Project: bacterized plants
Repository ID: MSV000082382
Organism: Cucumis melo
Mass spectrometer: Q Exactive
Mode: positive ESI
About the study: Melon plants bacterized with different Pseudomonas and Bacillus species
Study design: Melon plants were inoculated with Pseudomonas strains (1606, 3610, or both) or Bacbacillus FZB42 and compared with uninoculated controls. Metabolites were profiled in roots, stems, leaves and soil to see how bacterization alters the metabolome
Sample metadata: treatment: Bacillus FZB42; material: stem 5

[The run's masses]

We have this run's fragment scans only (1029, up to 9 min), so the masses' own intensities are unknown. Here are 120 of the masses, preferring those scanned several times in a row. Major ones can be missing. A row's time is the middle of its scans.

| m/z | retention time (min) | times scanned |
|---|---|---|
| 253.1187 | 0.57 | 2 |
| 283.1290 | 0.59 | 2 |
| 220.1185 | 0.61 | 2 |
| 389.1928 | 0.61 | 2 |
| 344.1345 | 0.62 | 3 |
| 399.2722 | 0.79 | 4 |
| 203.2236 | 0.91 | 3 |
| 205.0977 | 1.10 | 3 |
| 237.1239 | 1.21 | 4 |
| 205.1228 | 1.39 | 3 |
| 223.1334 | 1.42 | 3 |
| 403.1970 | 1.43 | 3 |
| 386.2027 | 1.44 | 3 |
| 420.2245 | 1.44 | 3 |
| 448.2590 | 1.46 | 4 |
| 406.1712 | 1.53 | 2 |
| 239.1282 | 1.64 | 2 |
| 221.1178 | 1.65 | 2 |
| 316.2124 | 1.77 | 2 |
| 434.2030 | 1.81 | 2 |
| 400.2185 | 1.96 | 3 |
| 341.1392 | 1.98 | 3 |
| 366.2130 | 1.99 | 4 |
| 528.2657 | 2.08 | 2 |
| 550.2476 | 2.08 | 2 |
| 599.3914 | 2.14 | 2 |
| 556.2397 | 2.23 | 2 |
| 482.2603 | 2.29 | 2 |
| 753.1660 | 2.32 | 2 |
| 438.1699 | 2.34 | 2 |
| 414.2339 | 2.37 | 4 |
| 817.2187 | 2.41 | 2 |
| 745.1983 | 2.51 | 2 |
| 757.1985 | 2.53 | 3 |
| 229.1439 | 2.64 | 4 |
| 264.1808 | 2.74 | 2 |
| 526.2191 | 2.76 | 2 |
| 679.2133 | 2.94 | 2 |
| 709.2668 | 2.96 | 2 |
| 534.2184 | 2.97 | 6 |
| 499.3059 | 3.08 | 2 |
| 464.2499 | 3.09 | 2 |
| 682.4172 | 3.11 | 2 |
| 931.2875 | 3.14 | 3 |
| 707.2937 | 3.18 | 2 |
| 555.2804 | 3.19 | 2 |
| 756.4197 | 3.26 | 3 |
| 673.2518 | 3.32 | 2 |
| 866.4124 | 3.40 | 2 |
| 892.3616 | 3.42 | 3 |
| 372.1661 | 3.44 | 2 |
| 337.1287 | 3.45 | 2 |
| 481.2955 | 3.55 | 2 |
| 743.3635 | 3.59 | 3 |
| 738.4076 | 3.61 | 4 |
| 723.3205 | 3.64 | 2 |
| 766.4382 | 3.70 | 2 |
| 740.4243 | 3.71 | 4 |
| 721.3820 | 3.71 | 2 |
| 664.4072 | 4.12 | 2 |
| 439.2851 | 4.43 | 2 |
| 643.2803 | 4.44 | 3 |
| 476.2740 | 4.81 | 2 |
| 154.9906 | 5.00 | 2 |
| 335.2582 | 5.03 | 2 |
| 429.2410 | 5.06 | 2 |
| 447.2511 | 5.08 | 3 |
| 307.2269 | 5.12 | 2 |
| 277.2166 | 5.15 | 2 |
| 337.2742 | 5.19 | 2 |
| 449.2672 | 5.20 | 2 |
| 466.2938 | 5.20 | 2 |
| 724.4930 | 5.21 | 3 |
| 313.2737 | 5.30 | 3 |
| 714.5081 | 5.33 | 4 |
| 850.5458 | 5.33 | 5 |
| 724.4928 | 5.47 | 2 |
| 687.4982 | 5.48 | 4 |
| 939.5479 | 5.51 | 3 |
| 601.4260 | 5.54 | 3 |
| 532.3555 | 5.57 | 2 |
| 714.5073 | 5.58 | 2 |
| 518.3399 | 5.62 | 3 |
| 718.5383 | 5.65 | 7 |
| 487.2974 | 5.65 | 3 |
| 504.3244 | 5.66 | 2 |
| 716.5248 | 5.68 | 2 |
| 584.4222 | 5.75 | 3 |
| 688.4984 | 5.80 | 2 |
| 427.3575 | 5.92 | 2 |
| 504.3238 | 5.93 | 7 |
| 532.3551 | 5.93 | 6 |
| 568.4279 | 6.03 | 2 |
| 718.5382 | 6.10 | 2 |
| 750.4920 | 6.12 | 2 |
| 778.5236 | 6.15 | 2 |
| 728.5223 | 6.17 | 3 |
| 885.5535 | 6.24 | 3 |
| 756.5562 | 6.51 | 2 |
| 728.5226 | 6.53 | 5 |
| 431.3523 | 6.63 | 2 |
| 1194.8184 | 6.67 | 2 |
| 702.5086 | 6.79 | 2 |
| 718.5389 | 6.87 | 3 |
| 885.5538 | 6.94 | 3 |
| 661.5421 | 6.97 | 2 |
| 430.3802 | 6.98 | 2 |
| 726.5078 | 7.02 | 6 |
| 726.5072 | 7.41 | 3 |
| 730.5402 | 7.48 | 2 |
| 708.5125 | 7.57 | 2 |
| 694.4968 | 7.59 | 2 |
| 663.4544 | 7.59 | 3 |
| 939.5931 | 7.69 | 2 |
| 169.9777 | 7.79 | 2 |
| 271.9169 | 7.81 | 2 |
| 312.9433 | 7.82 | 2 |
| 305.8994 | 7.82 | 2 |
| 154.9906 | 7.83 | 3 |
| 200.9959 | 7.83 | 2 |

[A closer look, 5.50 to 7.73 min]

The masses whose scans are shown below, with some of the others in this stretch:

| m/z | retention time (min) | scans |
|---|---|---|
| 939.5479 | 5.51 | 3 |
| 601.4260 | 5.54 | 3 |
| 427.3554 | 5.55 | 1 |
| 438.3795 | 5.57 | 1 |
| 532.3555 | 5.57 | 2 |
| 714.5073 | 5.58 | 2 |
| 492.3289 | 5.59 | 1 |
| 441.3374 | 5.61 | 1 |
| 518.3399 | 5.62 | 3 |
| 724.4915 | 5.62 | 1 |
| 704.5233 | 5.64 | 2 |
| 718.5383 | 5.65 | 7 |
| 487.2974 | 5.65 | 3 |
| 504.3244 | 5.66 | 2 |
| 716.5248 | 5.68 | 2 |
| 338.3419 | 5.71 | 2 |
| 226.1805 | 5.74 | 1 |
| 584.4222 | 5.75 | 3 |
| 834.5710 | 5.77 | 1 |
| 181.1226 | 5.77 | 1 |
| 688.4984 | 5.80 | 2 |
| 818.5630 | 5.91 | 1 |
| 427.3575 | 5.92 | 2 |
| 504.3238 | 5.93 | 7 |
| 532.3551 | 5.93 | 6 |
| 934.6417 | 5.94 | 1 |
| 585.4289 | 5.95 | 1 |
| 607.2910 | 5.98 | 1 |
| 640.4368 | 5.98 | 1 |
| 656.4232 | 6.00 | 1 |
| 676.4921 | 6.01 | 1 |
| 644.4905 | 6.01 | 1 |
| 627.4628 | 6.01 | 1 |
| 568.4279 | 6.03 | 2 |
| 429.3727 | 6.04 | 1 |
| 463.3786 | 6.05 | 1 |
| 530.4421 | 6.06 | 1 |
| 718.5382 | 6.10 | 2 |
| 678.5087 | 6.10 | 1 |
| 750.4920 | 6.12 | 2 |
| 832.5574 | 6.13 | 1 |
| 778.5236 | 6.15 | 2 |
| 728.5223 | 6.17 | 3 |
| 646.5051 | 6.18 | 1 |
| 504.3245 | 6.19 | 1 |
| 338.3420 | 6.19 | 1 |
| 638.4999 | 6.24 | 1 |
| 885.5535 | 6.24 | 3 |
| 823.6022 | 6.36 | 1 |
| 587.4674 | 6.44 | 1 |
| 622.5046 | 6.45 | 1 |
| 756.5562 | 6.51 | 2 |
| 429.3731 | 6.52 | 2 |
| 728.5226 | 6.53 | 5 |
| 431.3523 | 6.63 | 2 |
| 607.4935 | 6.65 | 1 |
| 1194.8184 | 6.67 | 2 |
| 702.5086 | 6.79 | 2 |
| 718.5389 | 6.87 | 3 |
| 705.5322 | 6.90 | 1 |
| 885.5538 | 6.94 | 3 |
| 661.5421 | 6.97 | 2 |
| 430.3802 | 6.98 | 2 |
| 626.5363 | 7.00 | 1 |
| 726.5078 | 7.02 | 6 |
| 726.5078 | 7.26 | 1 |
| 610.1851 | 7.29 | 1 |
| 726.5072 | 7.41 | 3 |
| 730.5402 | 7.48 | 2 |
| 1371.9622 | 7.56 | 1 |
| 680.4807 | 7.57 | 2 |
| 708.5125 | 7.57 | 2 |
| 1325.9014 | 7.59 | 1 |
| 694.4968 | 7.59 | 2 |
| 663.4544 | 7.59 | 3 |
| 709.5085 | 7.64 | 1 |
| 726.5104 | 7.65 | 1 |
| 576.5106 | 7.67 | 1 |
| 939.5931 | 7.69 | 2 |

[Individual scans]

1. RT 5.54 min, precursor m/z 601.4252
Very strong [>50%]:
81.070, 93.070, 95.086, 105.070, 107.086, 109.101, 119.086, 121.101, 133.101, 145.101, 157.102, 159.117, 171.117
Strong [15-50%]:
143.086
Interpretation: Ion formula C40H57O4+; adduct and structure open. Estimated probability 1.00.
Assigned peaks: m/z 81.070 C6H9+; m/z 93.070 C7H9+; m/z 95.086 C7H11+; m/z 105.070 C8H9+; m/z 107.086 C8H11+; m/z 109.101 C8H13+; m/z 119.086 C9H11+; m/z 121.101 C9H13+; m/z 133.101 C10H13+; m/z 143.086 C11H11+; m/z 145.101 C11H13+; m/z 157.102 C12H13+; m/z 159.117 C12H15+; m/z 171.117 C13H15+

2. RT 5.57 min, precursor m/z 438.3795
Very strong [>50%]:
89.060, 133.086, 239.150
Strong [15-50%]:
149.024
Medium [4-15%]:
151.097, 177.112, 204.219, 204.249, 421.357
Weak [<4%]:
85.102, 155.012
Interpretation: Likely formula C23H48O6 ([M+NH4]+, ion C23H52NO6+). Estimated probability 0.88.
Assigned peaks: m/z 151.097 C6H15O4+; m/z 239.150 C10H23O6+
Structure candidates for C23H48O6 [M+NH4]+, most likely first: 2-[2-[2-[2-(2-tridecoxyethoxy)ethoxy]ethoxy]ethoxy]ethanol, CCCCCCCCCCCCCOCCOCCOCCOCCOCCO: 0.13; CCCCCCCCCCCC(C)OCCOCCOCCOCCOCCO (in silico): 0.08; CCCCCCCC(CCCCC)OCCOCCOCCOCCOCCO: 0.03; none of these: 0.76

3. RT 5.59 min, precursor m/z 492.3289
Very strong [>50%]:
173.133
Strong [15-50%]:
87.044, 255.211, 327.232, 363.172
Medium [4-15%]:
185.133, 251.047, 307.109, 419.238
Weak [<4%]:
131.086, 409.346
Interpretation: By mass alone: 173.133 C13H17+, 87.044 C4H7O2+. No formula scored well. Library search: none.

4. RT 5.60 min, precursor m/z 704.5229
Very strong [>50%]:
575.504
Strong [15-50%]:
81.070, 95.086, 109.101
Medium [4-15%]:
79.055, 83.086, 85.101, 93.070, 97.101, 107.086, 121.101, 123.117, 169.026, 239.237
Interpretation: Ion formula C38H75NO8P+; adduct and structure open. Estimated probability 1.00.
Assigned peaks: m/z 79.055 C6H7+; m/z 81.070 C6H9+; m/z 83.086 C6H11+; m/z 85.101 C6H13+; m/z 93.070 C7H9+; m/z 95.086 C7H11+; m/z 97.101 C7H13+; m/z 107.086 C8H11+; m/z 109.101 C8H13+; m/z 121.101 C9H13+; m/z 123.117 C9H15+; m/z 169.026 C4H10O5P+; m/z 239.237 C16H31O+; m/z 575.504 C37H67O4+

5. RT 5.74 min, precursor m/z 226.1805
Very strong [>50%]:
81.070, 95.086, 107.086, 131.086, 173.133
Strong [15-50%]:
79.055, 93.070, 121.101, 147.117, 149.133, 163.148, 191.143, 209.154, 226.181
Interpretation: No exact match. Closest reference: Brassylic acid, O=C(O)CCCCCCCCCCCC(=O)O ([M+H-H2O]+ 227.1642), shifted by -0.9840 (+HN -O). Ion formula C13H24NO2+. Probably O replaced by NH (such as acid to amide); the site is not known. The formula is firmer than the structure.
Assigned peaks: m/z 79.055 C6H7+; m/z 81.070 C6H9+; m/z 93.070 C7H9+; m/z 95.086 C7H11+; m/z 107.086 C8H11+; m/z 121.101 C9H13+; m/z 131.086 C10H11+; m/z 147.117 C11H15+; m/z 149.133 C11H17+; m/z 163.148 C12H19+; m/z 173.133 C13H17+; m/z 191.143 C13H19O+; m/z 209.154 C13H21O2+; m/z 226.181 C13H24NO2+ (precursor)

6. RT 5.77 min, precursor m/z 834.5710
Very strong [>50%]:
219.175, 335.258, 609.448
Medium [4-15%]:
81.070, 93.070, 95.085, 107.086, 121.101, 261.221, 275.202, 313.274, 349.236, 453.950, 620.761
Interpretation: By mass alone: 121.101 C9H13+, 107.086 C8H11+, 95.085 C7H11+, 93.070 C7H9+, 81.070 C6H9+. No formula scored well. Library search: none.

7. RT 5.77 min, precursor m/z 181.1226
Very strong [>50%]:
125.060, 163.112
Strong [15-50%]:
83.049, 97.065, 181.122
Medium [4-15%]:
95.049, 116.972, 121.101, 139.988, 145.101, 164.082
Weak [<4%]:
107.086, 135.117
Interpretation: Likely formula C11H16O2 ([M+H]+, ion C11H17O2+). Estimated probability 0.96.
Assigned peaks: m/z 83.049 C5H7O+; m/z 95.049 C6H7O+; m/z 97.065 C6H9O+; m/z 121.101 C9H13+; m/z 125.060 C7H9O2+; m/z 145.101 C11H13+; m/z 163.112 C11H15O+; m/z 181.122 C11H17O2+ (precursor)
Structure candidates for C11H16O2 [M+H]+, most likely first: 3-methyl-1-(7-oxabicyclo[2.2.1]heptan-2-yl)but-2-en-1-one, CC(C)=CC(=O)C1CC2CCC1O2: 0.10; 2,2-dimethyl-5,6,7,8-tetrahydro-3H-chromen-4-one, CC1(C)CC(=O)C2=C(CCCC2)O1: 0.06; CC(C)=CC(=O)CC1CCCC1=O (in silico): 0.03; none of these: 0.81

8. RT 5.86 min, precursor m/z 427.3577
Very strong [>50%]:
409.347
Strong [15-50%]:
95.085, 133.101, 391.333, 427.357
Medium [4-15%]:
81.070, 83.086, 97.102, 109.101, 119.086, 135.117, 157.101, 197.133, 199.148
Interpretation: Ion formula C29H47O2+; adduct and structure open. Estimated probability 0.99.
Assigned peaks: m/z 81.070 C6H9+; m/z 83.086 C6H11+; m/z 95.085 C7H11+; m/z 97.102 C7H13+; m/z 109.101 C8H13+; m/z 119.086 C9H11+; m/z 133.101 C10H13+; m/z 135.117 C10H15+; m/z 157.101 C12H13+; m/z 197.133 C15H17+; m/z 199.148 C15H19+; m/z 409.347 C29H45O+; m/z 427.357 C29H47O2+ (precursor)

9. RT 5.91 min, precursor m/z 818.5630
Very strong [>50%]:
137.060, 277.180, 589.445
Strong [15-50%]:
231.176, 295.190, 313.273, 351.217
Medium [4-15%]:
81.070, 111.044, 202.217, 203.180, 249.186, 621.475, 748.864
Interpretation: By mass alone: 111.044 C6H7O2+, 81.070 C6H9+. No formula scored well. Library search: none.

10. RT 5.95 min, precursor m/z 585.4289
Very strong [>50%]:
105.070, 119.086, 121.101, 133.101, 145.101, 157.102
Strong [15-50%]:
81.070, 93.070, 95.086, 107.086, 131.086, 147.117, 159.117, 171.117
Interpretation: Formula C40H56O3, ion [M+H]+. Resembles Antheraxanthin (CC(C=CC=C(C)C=CC1=C(C)CC(O)CC1(C)C)=CC=CC=C(C)C=CC=C(C)C=CC12OC1(C)CC(O)CC2(C)C) but not peak for peak; possibly an isomer.
Assigned peaks: m/z 93.070 C7H9+; m/z 95.086 C7H11+; m/z 105.070 C8H9+; m/z 107.086 C8H11+; m/z 119.086 C9H11+; m/z 121.101 C9H13+; m/z 131.086 C10H11+; m/z 133.101 C10H13+; m/z 145.101 C11H13+; m/z 147.117 C11H15+; m/z 157.102 C12H13+; m/z 159.117 C12H15+; m/z 171.117 C13H15+

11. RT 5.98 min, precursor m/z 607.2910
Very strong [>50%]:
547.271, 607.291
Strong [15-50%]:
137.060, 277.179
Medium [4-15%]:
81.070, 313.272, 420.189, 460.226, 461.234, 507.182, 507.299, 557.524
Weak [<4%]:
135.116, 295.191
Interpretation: Ion formula probably C36H39N4O5+. Estimated probability 0.50.
Assigned peaks: m/z 81.070 C6H9+; m/z 135.116 C10H15+; m/z 137.060 C8H9O2+; m/z 277.179 C15H23N3O2+•; m/z 295.191 C17H27O4+; m/z 461.234 C30H29N4O+; m/z 547.271 C34H35N4O3+; m/z 607.291 C36H39N4O5+ (precursor)
Structure candidates for C36H38N4O5 [M+H]+, most likely first: C=CC1=C(C)c2cc3nc(c4c5[nH]c(cc6[nH]c(cc1n2)c(C)c6CC)c(C)c5C(=O)OC(=O)C4)C(CCCOC(C)=O)C3C: 0.11; CCC1=C(C)C2=NC1=CC1=NC3=C(CC(=O)C3=C1C)C1=NC(=CC3=NC(=C2)C(C(C)OC(C)=O)=C3C)C(C)C1CCC(=O)OC (in silico): 0.05; C=Cc1c(C)c2cc3nc(c4c5[nH]c(cc6nc(cc1[nH]2)C(C)=C6CC)c(C)c5=C(O)C4C(=O)OC)C(CCC(=O)OC)C=3C: 0.05; none of these: 0.79

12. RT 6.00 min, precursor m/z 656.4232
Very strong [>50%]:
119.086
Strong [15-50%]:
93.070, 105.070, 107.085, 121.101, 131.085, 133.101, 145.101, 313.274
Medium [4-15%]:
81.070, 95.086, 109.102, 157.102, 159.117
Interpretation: Formula candidates: C31H62NO13+ 0.82. Top candidate: [M+NH4]+ of C31H58O13. If C31H62NO13+: fragments: 313.274 C19H37O3+, 159.117 C12H15+, 157.102 C12H13+, 145.101 C11H13+, 133.101 C10H13+, 131.085 C10H11+, 121.101 C9H13+, 119.086 C9H11+, 109.102 C8H13+, 107.085 C8H11+, 105.070 C8H9+, 95.086 C7H11+, 93.070 C7H9+, 81.070 C6H9+. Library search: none.

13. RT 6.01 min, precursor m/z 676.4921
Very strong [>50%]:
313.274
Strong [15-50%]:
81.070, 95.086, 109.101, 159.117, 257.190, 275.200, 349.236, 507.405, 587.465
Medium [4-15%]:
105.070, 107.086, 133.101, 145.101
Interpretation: By mass alone: 159.117 C12H15+, 145.101 C11H13+, 133.101 C10H13+, 109.101 C8H13+, 107.086 C8H11+, 105.070 C8H9+, 95.086 C7H11+, 81.070 C6H9+. No formula scored well. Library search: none.

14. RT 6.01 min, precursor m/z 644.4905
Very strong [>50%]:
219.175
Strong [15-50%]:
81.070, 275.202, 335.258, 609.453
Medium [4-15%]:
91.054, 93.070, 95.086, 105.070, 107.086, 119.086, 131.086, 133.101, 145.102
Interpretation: Likely formula C39H62O6 ([M+NH4]+, ion C39H66NO6+). Estimated probability 0.79.
Assigned peaks: m/z 81.070 C6H9+; m/z 91.054 C7H7+; m/z 93.070 C7H9+; m/z 95.086 C7H11+; m/z 105.070 C8H9+; m/z 107.086 C8H11+; m/z 119.086 C9H11+; m/z 131.086 C10H11+; m/z 133.101 C10H13+; m/z 145.102 C11H13+; m/z 219.175 C15H23O+; m/z 275.202 C18H27O2+; m/z 335.258 C21H35O3+; m/z 609.453 C39H61O5+
Structure candidates for C39H62O6 [M+NH4]+, most likely first: CCC=CCC=CCC=CCCCCCCCC(=O)OCC(CO)OC(=O)CCCCCCCC1C=CC(=O)C1CC=CCC (in silico): 0.05; CCC=CCC=CCC=CCCCCCCCC(=O)OC(CO)COC(=O)CCCCCCCC1C=CC(=O)C1CC=CCC (in silico): 0.04; CCC=CCC=CCC=CCCCCCCCC(=O)OCC(O)COC(=O)CCCCCCCC1C=CC(=O)C1CC=CCC (in silico): 0.03; none of these: 0.88

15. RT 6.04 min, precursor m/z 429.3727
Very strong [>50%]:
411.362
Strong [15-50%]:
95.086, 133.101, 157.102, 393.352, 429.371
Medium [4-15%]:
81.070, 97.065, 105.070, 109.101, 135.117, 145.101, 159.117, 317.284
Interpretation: Likely formula C29H48O2 ([M+H]+, ion C29H49O2+). Estimated probability 0.75. Likely class: Steroids and steroid derivatives.
Assigned peaks: m/z 81.070 C6H9+; m/z 95.086 C7H11+; m/z 97.065 C6H9O+; m/z 105.070 C8H9+; m/z 109.101 C8H13+; m/z 133.101 C10H13+; m/z 135.117 C10H15+; m/z 145.101 C11H13+; m/z 157.102 C12H13+; m/z 159.117 C12H15+; m/z 317.284 C22H37O+; m/z 393.352 C29H45+; m/z 411.362 C29H47O+; m/z 429.371 C29H49O2+ (precursor)
Structure candidates for C29H48O2 [M+H]+, most likely first: 6alpha-hydroxystigmast-4-en-3-one, CCC(CCC(C)C1CCC2C3CC(O)C4=CC(=O)CCC4(C)C3CCC12C)C(C)C: 0.13; CCC(CCC(C)C1CCC2C3C(=O)C=C4CC(O)CCC4(C)C3CCC12C)C(C)C: 0.08; none of these: 0.79

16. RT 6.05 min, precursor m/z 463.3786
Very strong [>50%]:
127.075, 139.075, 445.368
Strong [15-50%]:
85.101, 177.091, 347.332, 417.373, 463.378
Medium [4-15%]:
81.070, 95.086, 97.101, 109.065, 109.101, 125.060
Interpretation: Ion formula C29H51O4+; adduct and structure open. Estimated probability 0.98.
Assigned peaks: m/z 81.070 C6H9+; m/z 85.101 C6H13+; m/z 95.086 C7H11+; m/z 97.101 C7H13+; m/z 109.065 C7H9O+; m/z 109.101 C8H13+; m/z 125.060 C7H9O2+; m/z 127.075 C7H11O2+; m/z 139.075 C8H11O2+; m/z 177.091 C11H13O2+; m/z 347.332 C24H43O+; m/z 417.373 C28H49O2+; m/z 445.368 C29H49O3+; m/z 463.378 C29H51O4+ (precursor)

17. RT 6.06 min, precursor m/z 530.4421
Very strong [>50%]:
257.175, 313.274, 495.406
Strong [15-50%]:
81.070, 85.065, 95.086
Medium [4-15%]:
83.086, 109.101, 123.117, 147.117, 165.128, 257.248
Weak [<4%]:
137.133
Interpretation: Ion formula probably C30H60NO6+.
Assigned peaks: m/z 81.070 C6H9+; m/z 83.086 C6H11+; m/z 85.065 C5H9O+; m/z 95.086 C7H11+; m/z 109.101 C8H13+; m/z 123.117 C9H15+; m/z 147.117 C11H15+; m/z 165.128 C11H17O+; m/z 257.175 C14H25O4+; m/z 257.248 C16H33O2+; m/z 313.274 C19H37O3+; m/z 495.406 C30H55O5+

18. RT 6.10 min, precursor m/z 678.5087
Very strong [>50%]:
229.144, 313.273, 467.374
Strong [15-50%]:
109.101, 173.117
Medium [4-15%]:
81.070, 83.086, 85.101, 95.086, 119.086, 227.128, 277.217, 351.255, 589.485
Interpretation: Formula candidates: C36H73NO8P+ 0.77; C43H68NO5+ 0.13. Top candidate: [M+H]+ of C36H72NO8P. If C36H73NO8P+: fragments: 467.374 C28H51O5+, 351.255 C21H35O4+, 313.273 C19H37O3+, 277.217 C18H29O2+, 229.144 C12H21O4+, 227.128 C12H19O4+, 173.117 C9H17O3+, 119.086 C9H11+, 109.101 C8H13+, 95.086 C7H11+, 85.101 C6H13+, 83.086 C6H11+, 81.070 C6H9+. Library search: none.

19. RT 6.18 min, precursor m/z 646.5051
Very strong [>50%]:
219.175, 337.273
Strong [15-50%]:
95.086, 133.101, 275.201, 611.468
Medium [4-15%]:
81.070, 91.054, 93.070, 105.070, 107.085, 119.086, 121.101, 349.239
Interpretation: Ion formula probably C39H68NO6+.
Assigned peaks: m/z 81.070 C6H9+; m/z 91.054 C7H7+; m/z 93.070 C7H9+; m/z 95.086 C7H11+; m/z 105.070 C8H9+; m/z 107.085 C8H11+; m/z 119.086 C9H11+; m/z 121.101 C9H13+; m/z 133.101 C10H13+; m/z 219.175 C15H23O+; m/z 275.201 C18H27O2+; m/z 337.273 C21H37O3+; m/z 611.468 C39H63O5+

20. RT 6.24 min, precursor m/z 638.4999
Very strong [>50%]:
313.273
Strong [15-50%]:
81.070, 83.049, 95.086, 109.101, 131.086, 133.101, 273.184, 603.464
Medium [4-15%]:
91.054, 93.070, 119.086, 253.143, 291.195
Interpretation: Ion formula probably C37H68NO7+.
Assigned peaks: m/z 81.070 C6H9+; m/z 83.049 C5H7O+; m/z 91.054 C7H7+; m/z 93.070 C7H9+; m/z 95.086 C7H11+; m/z 109.101 C8H13+; m/z 119.086 C9H11+; m/z 131.086 C10H11+; m/z 133.101 C10H13+; m/z 291.195 C18H27O3+; m/z 313.273 C19H37O3+; m/z 603.464 C37H63O6+

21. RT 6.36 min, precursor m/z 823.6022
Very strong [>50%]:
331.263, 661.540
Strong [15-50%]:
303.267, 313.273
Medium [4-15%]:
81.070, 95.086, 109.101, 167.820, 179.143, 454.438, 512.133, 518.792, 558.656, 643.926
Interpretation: By mass alone: 109.101 C8H13+, 95.086 C7H11+, 81.070 C6H9+. No formula scored well. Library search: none.

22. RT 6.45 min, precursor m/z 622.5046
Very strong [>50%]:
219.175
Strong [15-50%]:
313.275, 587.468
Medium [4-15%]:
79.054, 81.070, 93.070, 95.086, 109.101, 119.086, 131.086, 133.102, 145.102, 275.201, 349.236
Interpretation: Ion formula probably C37H68NO6+.
Assigned peaks: m/z 79.054 C6H7+; m/z 81.070 C6H9+; m/z 93.070 C7H9+; m/z 95.086 C7H11+; m/z 109.101 C8H13+; m/z 119.086 C9H11+; m/z 131.086 C10H11+; m/z 133.102 C10H13+; m/z 145.102 C11H13+; m/z 219.175 C15H23O+; m/z 275.201 C18H27O2+; m/z 313.275 C19H37O3+; m/z 587.468 C37H63O5+

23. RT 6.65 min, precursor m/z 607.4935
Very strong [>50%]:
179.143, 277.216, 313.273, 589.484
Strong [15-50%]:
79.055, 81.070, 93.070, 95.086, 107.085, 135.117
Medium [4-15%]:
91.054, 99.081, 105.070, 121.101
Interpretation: Ion formula probably C37H67O6+.
Assigned peaks: m/z 79.055 C6H7+; m/z 81.070 C6H9+; m/z 91.054 C7H7+; m/z 93.070 C7H9+; m/z 95.086 C7H11+; m/z 99.081 C6H11O+; m/z 105.070 C8H9+; m/z 107.085 C8H11+; m/z 121.101 C9H13+; m/z 135.117 C10H15+; m/z 179.143 C12H19O+; m/z 277.216 C18H29O2+; m/z 313.273 C19H37O3+; m/z 589.484 C37H65O5+

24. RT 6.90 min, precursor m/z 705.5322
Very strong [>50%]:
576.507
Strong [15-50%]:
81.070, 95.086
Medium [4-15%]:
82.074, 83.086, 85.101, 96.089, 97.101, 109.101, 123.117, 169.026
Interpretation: By mass alone: 123.117 C9H15+, 109.101 C8H13+, 97.101 C7H13+, 95.086 C7H11+, 85.101 C6H13+, 83.086 C6H11+, 81.070 C6H9+. No formula scored well. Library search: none.

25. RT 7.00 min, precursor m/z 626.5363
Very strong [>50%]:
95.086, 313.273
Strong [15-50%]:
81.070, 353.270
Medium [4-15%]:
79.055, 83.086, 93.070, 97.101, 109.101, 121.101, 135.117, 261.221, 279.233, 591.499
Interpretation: Ion formula C37H72NO6+; adduct and structure open. Estimated probability 1.00. Likely class: Glycerolipids.
Assigned peaks: m/z 79.055 C6H7+; m/z 81.070 C6H9+; m/z 83.086 C6H11+; m/z 93.070 C7H9+; m/z 95.086 C7H11+; m/z 97.101 C7H13+; m/z 109.101 C8H13+; m/z 121.101 C9H13+; m/z 135.117 C10H15+; m/z 261.221 C18H29O+; m/z 279.233 C18H31O2+; m/z 353.270 C21H37O4+; m/z 591.499 C37H67O5+

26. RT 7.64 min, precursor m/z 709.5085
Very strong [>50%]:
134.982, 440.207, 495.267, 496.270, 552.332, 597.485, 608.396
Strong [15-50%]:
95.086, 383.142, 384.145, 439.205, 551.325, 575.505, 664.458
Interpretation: By mass alone: 95.086 C7H11+. No formula scored well. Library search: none.

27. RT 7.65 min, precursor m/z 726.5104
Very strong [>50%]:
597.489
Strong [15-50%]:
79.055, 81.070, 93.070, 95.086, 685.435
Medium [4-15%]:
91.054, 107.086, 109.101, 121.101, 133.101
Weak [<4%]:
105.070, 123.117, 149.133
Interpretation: Tentatively CCC=CCC=CCC=CCCCCCCCC(=O)OC(COC(=O)CCCCCCCC=CCC=CCCCCC)COP(=O)(O)OC or a related isomer (C40H69O8P, [M+NH4]+). Estimated probability 0.66.
Assigned peaks: m/z 79.055 C6H7+; m/z 81.070 C6H9+; m/z 91.054 C7H7+; m/z 93.070 C7H9+; m/z 95.086 C7H11+; m/z 107.086 C8H11+; m/z 109.101 C8H13+; m/z 121.101 C9H13+; m/z 133.101 C10H13+; m/z 597.489 C39H65O4+

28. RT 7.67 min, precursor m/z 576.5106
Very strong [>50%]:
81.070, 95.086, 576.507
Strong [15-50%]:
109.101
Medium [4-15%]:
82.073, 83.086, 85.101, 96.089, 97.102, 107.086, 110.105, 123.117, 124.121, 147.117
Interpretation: By mass alone: 147.117 C11H15+, 123.117 C9H15+, 109.101 C8H13+, 107.086 C8H11+, 97.102 C7H13+, 95.086 C7H11+, 85.101 C6H13+, 83.086 C6H11+, 81.070 C6H9+. No formula scored well. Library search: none.

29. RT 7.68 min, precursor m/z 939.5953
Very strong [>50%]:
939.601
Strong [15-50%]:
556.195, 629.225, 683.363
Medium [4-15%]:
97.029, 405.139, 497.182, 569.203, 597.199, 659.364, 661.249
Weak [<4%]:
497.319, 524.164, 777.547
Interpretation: By mass alone: 97.029 C5H5O2+. No formula scored well. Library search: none.

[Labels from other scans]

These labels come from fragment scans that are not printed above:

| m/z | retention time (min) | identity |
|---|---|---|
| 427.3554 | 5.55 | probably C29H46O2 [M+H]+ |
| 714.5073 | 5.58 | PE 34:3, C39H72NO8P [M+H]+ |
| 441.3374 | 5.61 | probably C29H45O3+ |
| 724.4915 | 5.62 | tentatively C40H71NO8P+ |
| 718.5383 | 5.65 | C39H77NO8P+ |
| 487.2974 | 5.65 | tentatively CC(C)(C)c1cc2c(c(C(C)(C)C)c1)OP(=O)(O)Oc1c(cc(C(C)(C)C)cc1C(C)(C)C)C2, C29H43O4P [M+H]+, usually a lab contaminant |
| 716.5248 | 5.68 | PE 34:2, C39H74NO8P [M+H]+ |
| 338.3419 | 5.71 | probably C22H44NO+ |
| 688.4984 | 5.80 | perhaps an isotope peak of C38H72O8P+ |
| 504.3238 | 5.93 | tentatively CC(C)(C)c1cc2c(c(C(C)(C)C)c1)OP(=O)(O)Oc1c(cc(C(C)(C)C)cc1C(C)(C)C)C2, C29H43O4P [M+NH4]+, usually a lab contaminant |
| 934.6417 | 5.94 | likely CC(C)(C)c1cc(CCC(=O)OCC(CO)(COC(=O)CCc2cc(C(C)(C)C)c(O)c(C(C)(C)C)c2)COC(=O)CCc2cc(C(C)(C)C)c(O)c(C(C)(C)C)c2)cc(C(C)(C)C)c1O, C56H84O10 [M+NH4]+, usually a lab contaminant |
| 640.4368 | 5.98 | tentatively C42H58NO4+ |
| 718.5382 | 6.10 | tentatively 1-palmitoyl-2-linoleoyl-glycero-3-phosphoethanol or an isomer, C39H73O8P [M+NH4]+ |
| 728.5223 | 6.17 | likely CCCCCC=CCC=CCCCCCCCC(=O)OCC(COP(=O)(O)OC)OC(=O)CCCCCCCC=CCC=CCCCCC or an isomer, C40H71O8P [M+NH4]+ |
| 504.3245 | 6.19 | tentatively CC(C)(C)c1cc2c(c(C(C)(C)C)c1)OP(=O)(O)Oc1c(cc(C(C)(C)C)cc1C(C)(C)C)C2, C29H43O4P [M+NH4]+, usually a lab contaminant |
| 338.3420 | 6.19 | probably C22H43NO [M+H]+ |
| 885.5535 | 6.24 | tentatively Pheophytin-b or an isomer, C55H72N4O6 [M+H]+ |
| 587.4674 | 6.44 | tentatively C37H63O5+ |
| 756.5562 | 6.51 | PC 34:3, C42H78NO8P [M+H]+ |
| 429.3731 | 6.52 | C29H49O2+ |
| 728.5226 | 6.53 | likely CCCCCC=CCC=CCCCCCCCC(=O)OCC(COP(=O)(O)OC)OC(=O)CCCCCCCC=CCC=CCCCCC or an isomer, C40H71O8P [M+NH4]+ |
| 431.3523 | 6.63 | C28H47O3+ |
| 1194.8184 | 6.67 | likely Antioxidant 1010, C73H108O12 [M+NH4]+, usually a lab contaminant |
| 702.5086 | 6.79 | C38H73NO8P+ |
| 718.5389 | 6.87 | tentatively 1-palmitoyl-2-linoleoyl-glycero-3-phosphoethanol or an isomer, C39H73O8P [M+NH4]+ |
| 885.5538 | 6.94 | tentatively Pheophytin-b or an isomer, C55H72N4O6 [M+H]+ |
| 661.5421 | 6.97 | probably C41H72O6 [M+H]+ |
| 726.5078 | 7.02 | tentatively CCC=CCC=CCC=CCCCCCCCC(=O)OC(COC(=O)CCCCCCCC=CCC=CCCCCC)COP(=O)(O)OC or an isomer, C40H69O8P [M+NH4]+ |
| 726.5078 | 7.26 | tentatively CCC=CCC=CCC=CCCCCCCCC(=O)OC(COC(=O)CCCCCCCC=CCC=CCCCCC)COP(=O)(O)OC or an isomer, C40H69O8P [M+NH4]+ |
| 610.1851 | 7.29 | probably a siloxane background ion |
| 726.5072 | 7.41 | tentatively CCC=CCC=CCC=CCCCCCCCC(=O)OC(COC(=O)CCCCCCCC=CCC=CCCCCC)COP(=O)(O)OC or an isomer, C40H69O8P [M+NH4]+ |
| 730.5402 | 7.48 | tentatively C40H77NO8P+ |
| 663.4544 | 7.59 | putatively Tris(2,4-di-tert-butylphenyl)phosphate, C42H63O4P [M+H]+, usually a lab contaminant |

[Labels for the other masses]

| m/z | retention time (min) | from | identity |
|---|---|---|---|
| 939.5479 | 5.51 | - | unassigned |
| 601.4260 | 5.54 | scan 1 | C40H57O4+ |
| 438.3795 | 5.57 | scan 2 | probably C23H48O6 [M+NH4]+ |
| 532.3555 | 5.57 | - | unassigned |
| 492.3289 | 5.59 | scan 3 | unassigned |
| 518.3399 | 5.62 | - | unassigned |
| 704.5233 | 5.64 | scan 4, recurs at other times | C38H75NO8P+ (perhaps background, or a peak's tail) |
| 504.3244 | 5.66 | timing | probably [M+NH4]+ of the molecule that gives 487.2974 (C29H43O4P), usually a lab contaminant |
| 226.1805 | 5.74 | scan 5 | C13H24NO2+ |
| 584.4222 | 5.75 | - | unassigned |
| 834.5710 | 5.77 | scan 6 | unassigned |
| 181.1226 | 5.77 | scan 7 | probably C11H16O2 [M+H]+ |
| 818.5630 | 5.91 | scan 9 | unassigned |
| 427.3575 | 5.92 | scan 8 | C29H47O2+ |
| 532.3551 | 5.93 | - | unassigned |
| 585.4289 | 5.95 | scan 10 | tentatively Antheraxanthin or an isomer, C40H56O3 [M+H]+ |
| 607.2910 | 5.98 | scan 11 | tentatively C36H39N4O5+ |
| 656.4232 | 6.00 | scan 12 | unassigned |
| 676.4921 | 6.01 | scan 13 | unassigned |
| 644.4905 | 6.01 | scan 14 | probably C39H62O6 [M+NH4]+ |
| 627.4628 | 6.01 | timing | probably [M+H]+ of the molecule that gives 644.4905 (C39H62O6) |
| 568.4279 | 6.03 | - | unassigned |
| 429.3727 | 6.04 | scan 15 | probably C29H48O2 [M+H]+ |
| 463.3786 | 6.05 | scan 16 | C29H51O4+ |
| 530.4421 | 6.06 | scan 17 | tentatively C30H60NO6+ |
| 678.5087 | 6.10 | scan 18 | unassigned |
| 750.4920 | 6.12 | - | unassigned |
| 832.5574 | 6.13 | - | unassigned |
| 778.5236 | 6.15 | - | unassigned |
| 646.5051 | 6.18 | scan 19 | tentatively C39H68NO6+ |
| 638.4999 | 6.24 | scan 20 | tentatively C37H68NO7+ |
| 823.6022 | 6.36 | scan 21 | unassigned |
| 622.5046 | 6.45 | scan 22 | tentatively C37H68NO6+ |
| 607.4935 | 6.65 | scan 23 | tentatively C37H67O6+ |
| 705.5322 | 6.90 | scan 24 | unassigned |
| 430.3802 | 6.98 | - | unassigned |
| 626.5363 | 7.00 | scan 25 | C37H72NO6+ |
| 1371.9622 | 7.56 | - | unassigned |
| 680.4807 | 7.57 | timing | probably [M+NH4]+ of the molecule that gives 663.4544 (putatively Tris(2,4-di-tert-butylphenyl)phosphate), usually a lab contaminant |
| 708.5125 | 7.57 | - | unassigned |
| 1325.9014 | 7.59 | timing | probably [2M+H]+ of the molecule that gives 663.4544 (putatively Tris(2,4-di-tert-butylphenyl)phosphate), usually a lab contaminant |
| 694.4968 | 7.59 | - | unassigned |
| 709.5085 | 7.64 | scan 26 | unassigned |
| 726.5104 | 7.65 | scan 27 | tentatively CCC=CCC=CCC=CCCCCCCCC(=O)OC(COC(=O)CCCCCCCC=CCC=CCCCCC)COP(=O)(O)OC or an isomer, C40H69O8P [M+NH4]+ |
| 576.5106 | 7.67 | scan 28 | unassigned |
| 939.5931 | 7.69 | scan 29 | unassigned |

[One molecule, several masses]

- At 5.65 min, 2 masses probably come from one molecule, tentatively CC(C)(C)c1cc2c(c(C(C)(C)C)c1)OP(=O)(O)Oc1c(cc(C(C)(C)C)cc1C(C)(C)C)C2 (C29H43O4P), usually a lab contaminant: 487.2974 [M+H]+ and 504.3244 [M+NH4]+.
- At 6.01 min, 2 masses probably come from one molecule, C39H62O6: 644.4905 [M+NH4]+ and 627.4628 [M+H]+.
- At 7.59 min, 3 masses probably come from one molecule, putatively Tris(2,4-di-tert-butylphenyl)phosphate (C42H63O4P), usually a lab contaminant: 663.4544 [M+H]+, 680.4807 [M+NH4]+ and 1325.9014 [2M+H]+.